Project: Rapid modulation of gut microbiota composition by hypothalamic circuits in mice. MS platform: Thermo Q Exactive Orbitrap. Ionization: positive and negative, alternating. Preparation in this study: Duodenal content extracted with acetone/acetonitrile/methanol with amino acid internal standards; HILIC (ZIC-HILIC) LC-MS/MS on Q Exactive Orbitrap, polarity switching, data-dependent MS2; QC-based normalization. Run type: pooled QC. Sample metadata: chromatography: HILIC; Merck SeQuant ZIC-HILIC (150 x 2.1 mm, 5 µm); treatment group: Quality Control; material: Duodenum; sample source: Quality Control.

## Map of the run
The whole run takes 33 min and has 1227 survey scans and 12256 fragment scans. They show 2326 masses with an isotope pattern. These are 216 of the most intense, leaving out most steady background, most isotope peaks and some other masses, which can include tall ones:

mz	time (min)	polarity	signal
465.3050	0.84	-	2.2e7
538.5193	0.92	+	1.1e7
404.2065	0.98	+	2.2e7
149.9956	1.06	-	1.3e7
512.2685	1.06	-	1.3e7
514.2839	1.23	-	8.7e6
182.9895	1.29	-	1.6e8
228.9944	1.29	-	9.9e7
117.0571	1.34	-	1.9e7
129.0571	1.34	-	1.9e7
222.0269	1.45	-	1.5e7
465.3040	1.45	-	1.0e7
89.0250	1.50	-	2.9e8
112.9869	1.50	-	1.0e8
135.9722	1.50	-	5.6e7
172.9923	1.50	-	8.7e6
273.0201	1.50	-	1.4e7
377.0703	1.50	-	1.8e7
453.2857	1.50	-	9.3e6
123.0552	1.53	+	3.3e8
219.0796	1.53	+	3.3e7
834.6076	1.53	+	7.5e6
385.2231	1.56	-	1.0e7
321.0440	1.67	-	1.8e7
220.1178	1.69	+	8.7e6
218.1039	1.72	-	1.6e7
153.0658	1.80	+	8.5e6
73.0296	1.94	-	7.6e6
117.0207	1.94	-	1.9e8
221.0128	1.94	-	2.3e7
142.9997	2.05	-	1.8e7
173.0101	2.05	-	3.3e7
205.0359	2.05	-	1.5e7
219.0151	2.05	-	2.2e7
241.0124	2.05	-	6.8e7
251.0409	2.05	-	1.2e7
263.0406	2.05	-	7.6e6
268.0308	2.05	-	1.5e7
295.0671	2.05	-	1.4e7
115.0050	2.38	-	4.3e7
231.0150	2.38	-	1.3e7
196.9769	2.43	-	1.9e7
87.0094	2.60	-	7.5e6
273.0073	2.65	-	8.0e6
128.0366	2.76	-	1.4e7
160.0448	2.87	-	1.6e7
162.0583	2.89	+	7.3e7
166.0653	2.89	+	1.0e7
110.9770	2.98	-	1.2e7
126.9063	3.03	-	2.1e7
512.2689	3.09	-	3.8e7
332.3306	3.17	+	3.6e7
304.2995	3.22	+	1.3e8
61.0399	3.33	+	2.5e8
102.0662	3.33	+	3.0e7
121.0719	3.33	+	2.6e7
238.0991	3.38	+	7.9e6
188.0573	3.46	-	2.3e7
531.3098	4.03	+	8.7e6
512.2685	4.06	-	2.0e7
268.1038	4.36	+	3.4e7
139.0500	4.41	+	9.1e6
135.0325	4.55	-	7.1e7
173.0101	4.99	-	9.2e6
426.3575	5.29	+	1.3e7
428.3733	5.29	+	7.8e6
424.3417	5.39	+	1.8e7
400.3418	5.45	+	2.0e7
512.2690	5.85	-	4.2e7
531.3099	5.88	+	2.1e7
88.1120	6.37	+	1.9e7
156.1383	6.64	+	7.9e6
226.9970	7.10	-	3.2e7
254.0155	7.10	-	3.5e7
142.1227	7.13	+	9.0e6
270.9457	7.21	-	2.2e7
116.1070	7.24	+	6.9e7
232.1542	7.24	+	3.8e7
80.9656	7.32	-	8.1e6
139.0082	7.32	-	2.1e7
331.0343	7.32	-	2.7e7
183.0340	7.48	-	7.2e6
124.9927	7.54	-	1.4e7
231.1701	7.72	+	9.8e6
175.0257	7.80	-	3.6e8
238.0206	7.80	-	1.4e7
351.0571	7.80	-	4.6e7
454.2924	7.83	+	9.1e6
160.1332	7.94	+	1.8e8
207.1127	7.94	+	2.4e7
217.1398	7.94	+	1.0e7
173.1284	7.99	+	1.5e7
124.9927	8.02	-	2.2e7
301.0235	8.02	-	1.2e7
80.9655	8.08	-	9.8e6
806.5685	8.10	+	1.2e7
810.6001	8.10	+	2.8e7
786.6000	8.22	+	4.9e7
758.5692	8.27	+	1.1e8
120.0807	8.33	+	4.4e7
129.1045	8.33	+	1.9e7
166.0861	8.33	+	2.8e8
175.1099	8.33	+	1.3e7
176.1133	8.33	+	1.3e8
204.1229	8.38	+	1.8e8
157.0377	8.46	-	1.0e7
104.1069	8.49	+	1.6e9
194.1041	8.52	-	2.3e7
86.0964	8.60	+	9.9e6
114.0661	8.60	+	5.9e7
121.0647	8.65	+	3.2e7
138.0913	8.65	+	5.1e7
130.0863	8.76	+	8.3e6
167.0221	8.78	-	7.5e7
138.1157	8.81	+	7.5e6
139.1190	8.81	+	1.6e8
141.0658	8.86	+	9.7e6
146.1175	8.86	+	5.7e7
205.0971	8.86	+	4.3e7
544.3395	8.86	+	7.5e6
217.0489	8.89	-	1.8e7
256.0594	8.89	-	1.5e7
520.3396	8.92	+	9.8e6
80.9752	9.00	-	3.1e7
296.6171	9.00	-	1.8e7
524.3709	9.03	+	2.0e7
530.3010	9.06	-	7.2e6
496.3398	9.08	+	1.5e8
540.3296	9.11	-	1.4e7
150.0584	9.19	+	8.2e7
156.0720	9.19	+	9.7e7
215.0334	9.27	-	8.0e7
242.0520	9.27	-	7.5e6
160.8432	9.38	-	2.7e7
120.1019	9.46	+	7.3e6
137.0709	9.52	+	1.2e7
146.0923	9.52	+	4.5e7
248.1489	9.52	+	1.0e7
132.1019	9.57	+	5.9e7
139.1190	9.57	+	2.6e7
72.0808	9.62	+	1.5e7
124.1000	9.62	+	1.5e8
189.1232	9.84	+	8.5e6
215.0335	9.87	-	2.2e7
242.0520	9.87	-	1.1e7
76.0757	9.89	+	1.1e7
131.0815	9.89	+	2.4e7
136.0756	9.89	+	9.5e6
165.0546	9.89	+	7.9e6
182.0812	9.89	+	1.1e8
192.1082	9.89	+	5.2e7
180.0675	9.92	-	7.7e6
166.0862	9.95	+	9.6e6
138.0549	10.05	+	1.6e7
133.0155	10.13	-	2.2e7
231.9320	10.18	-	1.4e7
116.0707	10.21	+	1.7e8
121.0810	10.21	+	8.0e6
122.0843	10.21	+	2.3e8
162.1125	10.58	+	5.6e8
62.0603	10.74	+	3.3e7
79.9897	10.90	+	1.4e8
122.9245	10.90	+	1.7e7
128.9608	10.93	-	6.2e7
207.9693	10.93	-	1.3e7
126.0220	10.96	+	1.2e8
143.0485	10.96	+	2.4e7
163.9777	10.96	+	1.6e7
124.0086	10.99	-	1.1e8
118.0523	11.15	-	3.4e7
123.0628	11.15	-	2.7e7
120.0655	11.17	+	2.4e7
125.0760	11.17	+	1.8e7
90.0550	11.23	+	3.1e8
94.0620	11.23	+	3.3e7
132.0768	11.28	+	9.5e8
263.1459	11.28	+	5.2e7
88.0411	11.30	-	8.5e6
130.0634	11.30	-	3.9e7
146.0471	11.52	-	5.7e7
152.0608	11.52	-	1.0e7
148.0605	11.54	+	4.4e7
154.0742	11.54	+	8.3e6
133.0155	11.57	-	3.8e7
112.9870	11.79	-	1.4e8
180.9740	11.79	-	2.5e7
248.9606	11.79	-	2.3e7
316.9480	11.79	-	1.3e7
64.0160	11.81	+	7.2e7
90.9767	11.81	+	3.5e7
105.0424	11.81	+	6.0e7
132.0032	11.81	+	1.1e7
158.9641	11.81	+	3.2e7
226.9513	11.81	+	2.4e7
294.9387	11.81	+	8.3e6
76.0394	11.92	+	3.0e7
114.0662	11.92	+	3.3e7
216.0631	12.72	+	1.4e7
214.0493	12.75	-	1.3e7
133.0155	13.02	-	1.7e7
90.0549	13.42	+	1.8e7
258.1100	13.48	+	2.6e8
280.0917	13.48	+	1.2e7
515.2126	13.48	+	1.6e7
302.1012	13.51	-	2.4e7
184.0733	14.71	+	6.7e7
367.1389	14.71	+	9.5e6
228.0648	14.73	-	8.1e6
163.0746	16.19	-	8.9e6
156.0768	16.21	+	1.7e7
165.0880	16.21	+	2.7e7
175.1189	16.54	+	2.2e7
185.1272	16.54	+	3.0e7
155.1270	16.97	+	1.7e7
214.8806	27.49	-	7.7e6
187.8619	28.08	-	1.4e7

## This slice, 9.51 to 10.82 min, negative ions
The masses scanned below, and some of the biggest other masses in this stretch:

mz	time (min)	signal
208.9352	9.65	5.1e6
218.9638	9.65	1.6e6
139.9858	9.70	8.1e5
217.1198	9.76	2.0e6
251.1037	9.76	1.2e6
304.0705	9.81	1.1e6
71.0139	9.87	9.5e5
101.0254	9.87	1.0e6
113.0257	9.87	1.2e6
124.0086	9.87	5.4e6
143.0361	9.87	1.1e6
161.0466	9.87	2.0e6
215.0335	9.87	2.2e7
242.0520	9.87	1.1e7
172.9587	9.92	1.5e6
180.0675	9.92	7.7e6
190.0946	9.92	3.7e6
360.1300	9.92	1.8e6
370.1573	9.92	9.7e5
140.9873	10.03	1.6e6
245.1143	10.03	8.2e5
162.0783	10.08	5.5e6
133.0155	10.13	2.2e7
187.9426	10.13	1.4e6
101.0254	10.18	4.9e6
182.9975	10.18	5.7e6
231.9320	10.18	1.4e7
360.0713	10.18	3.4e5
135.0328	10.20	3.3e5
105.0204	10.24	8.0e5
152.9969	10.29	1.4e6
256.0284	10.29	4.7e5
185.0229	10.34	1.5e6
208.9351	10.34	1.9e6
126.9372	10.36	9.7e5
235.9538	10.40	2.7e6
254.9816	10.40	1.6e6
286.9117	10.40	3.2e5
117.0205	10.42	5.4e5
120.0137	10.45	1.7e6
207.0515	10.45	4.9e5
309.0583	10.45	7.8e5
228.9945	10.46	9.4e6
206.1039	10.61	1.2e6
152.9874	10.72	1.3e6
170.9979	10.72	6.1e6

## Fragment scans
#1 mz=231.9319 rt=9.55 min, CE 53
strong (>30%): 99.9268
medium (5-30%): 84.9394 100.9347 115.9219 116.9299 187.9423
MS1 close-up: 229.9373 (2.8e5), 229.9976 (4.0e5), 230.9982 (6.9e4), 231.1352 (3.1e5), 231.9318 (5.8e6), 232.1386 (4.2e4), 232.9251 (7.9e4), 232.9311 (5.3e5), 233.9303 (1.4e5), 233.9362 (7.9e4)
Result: Likely inorganic or metal-containing ion.

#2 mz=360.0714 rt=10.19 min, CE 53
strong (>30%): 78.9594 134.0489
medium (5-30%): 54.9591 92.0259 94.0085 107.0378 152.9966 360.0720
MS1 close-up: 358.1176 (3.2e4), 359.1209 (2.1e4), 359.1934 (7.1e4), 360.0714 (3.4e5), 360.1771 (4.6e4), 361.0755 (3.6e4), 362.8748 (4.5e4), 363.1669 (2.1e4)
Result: Tentatively COP(=O)(O)OCC1OC(n2cnc3c(N)ncnc32)C(O)C1O (C11H16N5O7P, [M-H]-). Class: Purine nucleotides.
Structure candidates for C11H16N5O7P [M-H]-, most likely first:
- COP(=O)(O)OCC1OC(n2cnc3c(N)ncnc32)C(O)C1O (0.67)
- COP(=O)(O)OC1C(CO)OC(n2cnc3c(N)ncnc32)C1O (0.07)
- 2'-O-methyladenosine 5'-monophosphate, COC1C(O)C(COP(=O)(O)O)OC1n1cnc2c(N)ncnc21 (0.03)
- something else (0.23)
Peaks:
- 78.9594: O3P-
- 92.0259: C4H2N3-
- 360.0720: C11H15N5O7P- precursor

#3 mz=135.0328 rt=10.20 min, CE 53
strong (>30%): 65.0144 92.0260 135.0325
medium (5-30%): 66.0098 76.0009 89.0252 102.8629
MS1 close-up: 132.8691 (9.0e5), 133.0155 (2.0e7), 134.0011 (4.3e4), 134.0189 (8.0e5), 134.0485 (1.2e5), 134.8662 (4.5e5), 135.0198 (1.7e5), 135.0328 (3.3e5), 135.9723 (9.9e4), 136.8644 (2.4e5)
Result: Losses from the precursor: HNCO to 92.0260. The spectrum may be mixed.

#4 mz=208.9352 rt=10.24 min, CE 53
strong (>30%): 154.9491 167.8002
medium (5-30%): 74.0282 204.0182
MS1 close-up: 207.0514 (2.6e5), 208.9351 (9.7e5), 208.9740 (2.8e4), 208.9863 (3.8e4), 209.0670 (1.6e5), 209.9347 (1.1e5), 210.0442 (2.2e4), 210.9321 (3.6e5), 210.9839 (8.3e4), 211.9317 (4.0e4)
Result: Likely inorganic or metal-containing ion. This scan alone may not settle the call.

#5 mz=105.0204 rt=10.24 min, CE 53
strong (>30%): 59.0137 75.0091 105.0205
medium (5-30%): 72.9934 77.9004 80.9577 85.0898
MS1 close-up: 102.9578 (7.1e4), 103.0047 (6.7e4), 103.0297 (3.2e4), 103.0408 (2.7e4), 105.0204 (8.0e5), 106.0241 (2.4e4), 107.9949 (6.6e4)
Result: Losses from the precursor: CH2O to 75.0091, CH4O to 72.9934.

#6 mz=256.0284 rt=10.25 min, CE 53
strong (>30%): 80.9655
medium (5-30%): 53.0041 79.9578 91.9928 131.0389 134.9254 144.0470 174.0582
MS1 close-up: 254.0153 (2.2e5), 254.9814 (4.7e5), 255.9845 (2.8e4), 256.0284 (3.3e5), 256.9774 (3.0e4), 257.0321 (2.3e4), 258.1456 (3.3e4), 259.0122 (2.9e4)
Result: Tentatively 1-hydroxy-2-(5-hydroxy-1H-indol-3-yl)ethanesulfonic acid, O=S(=O)(O)C(O)Cc1c[nH]c2ccc(O)cc12 (C10H11NO5S, [M-H]-). Class: Indoles and derivatives.
Structure candidates for C10H11NO5S [M-H]-, most likely first:
- 1-hydroxy-2-(5-hydroxy-1H-indol-3-yl)ethanesulfonic acid, O=S(=O)(O)C(O)Cc1c[nH]c2ccc(O)cc12 (0.52)
- something else (0.48)
Peaks:
- 53.0041: C3HO-
- 80.9655: HO3S-

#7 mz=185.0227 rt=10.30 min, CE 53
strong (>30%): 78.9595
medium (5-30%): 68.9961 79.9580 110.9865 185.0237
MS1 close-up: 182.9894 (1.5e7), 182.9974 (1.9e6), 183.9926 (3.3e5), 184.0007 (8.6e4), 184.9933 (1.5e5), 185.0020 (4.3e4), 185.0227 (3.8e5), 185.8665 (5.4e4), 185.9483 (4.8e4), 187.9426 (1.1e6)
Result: Likely inorganic or metal-containing ion.

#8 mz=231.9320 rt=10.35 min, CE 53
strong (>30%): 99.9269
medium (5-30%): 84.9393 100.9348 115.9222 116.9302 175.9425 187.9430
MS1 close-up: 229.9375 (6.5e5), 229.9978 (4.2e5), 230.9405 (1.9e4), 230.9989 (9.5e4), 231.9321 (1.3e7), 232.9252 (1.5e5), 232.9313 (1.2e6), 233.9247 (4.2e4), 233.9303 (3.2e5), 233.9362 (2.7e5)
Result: Likely inorganic or metal-containing ion.

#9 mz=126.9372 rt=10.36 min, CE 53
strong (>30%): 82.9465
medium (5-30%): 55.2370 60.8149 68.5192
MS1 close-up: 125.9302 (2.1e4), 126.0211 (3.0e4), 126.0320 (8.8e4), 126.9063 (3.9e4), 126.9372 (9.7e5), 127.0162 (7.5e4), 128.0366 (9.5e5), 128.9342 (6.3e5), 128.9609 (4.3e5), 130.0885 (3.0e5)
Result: Likely inorganic or metal-containing ion. This scan alone may not settle the call.

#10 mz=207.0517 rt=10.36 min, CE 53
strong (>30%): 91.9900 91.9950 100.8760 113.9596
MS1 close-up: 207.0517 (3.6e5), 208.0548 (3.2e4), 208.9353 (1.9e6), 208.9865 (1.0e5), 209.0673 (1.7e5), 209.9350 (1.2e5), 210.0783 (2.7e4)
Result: Ion formula probably C7H11O7-. This scan alone may not settle the call. Much of the strong signal is not assigned to this ion.

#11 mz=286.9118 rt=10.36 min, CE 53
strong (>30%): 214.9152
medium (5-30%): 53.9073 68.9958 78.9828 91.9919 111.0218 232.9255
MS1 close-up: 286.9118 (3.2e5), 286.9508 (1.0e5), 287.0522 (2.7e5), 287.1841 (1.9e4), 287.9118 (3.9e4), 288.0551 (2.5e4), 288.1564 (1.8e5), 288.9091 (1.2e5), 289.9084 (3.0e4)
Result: Likely inorganic or metal-containing ion. The spectrum may be mixed.

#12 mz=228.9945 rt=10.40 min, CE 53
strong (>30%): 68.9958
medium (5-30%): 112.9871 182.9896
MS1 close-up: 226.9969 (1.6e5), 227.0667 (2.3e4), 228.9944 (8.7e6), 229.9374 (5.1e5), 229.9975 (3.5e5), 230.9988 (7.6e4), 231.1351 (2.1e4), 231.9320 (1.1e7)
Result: Ion formula probably C4H3F6O4-.
Peaks:
- 68.9958: CF3-
- 182.9896: C3HF6O2- loss of CH2O2

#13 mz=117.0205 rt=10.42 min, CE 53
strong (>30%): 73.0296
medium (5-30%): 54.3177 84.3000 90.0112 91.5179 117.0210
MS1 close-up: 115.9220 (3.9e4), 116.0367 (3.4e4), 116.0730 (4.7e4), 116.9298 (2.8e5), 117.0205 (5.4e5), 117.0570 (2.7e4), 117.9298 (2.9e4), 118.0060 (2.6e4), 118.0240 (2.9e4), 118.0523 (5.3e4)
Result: Ion formula probably C5HN4-. Another ion of the same compound would help confirm this.

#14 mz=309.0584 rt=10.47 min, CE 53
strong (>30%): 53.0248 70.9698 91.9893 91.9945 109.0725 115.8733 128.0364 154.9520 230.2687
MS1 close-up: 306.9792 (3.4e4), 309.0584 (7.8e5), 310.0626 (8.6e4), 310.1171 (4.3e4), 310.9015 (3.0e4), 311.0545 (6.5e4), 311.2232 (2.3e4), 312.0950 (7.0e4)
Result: Ion formula C10H17N2O5S2-; adduct and structure open. This scan alone may not settle the call.

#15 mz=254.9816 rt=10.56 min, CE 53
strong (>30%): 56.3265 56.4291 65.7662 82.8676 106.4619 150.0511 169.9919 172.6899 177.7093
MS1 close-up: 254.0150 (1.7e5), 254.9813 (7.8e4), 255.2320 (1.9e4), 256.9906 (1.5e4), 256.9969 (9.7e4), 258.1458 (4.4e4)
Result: Ion formula probably C6H7O9S-. This scan alone may not settle the call. Much of the strong signal is not assigned to this ion.

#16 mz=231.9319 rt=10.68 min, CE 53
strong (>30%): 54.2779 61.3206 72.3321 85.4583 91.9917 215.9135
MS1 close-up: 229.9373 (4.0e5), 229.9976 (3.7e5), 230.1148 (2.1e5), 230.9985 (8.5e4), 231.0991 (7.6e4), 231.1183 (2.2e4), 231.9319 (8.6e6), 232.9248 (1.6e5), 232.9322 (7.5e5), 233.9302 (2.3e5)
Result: Likely inorganic or metal-containing ion. This scan alone may not settle the call.

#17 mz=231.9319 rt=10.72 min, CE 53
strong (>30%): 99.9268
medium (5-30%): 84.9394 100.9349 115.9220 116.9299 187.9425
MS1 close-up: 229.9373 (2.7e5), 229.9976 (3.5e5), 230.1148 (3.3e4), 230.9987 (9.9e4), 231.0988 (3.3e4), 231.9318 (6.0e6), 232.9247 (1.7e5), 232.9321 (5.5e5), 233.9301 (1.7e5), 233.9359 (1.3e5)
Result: Likely inorganic or metal-containing ion.

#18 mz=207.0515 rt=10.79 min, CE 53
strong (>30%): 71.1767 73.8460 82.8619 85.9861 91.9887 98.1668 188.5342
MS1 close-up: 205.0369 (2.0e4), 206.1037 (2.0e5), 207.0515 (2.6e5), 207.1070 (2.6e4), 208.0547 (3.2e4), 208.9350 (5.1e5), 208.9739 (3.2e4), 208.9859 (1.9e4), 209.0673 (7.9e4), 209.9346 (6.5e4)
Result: Ion formula probably C7H11O7-. This scan alone may not settle the call. Much of the strong signal is not assigned to this ion.

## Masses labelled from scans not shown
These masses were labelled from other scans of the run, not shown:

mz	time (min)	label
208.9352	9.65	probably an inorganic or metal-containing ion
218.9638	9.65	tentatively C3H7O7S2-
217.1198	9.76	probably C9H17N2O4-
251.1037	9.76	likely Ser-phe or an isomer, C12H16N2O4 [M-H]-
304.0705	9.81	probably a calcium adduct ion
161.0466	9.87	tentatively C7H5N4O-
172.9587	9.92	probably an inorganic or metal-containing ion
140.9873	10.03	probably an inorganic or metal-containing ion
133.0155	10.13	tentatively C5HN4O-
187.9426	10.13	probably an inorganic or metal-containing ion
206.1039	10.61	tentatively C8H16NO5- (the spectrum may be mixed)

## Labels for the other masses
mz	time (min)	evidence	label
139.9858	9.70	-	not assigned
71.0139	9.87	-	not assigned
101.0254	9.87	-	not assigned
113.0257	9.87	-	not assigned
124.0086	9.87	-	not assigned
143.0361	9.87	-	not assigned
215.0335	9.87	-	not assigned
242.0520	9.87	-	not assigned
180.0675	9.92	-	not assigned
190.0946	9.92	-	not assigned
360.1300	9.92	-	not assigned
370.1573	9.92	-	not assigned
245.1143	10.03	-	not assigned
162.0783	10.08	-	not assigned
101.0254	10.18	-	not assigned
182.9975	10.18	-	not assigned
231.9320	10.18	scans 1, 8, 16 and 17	probably an inorganic or metal-containing ion
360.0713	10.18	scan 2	tentatively COP(=O)(O)OCC1OC(n2cnc3c(N)ncnc32)C(O)C1O, C11H16N5O7P [M-H]-
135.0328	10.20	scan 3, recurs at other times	not assigned (perhaps background, or a peak's tail)
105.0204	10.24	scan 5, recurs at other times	not assigned (perhaps background, or a peak's tail)
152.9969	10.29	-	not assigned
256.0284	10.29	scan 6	tentatively 1-hydroxy-2-(5-hydroxy-1H-indol-3-yl)ethanesulfonic acid, C10H11NO5S [M-H]-
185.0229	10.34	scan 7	probably an inorganic or metal-containing ion
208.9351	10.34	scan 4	probably an inorganic or metal-containing ion
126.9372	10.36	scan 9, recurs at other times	probably an inorganic or metal-containing ion (perhaps background, or a peak's tail)
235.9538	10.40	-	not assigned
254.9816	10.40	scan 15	tentatively C6H7O9S- (the spectrum may be mixed)
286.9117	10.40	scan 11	probably an inorganic or metal-containing ion
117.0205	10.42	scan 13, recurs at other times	tentatively C5HN4- (perhaps background, or a peak's tail)
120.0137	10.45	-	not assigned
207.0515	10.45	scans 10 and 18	tentatively C7H11O7- (the spectrum may be mixed)
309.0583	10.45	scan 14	probably C10H17N2O5S2-
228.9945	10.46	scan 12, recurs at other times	tentatively C4H3F6O4- (perhaps background, or a peak's tail)
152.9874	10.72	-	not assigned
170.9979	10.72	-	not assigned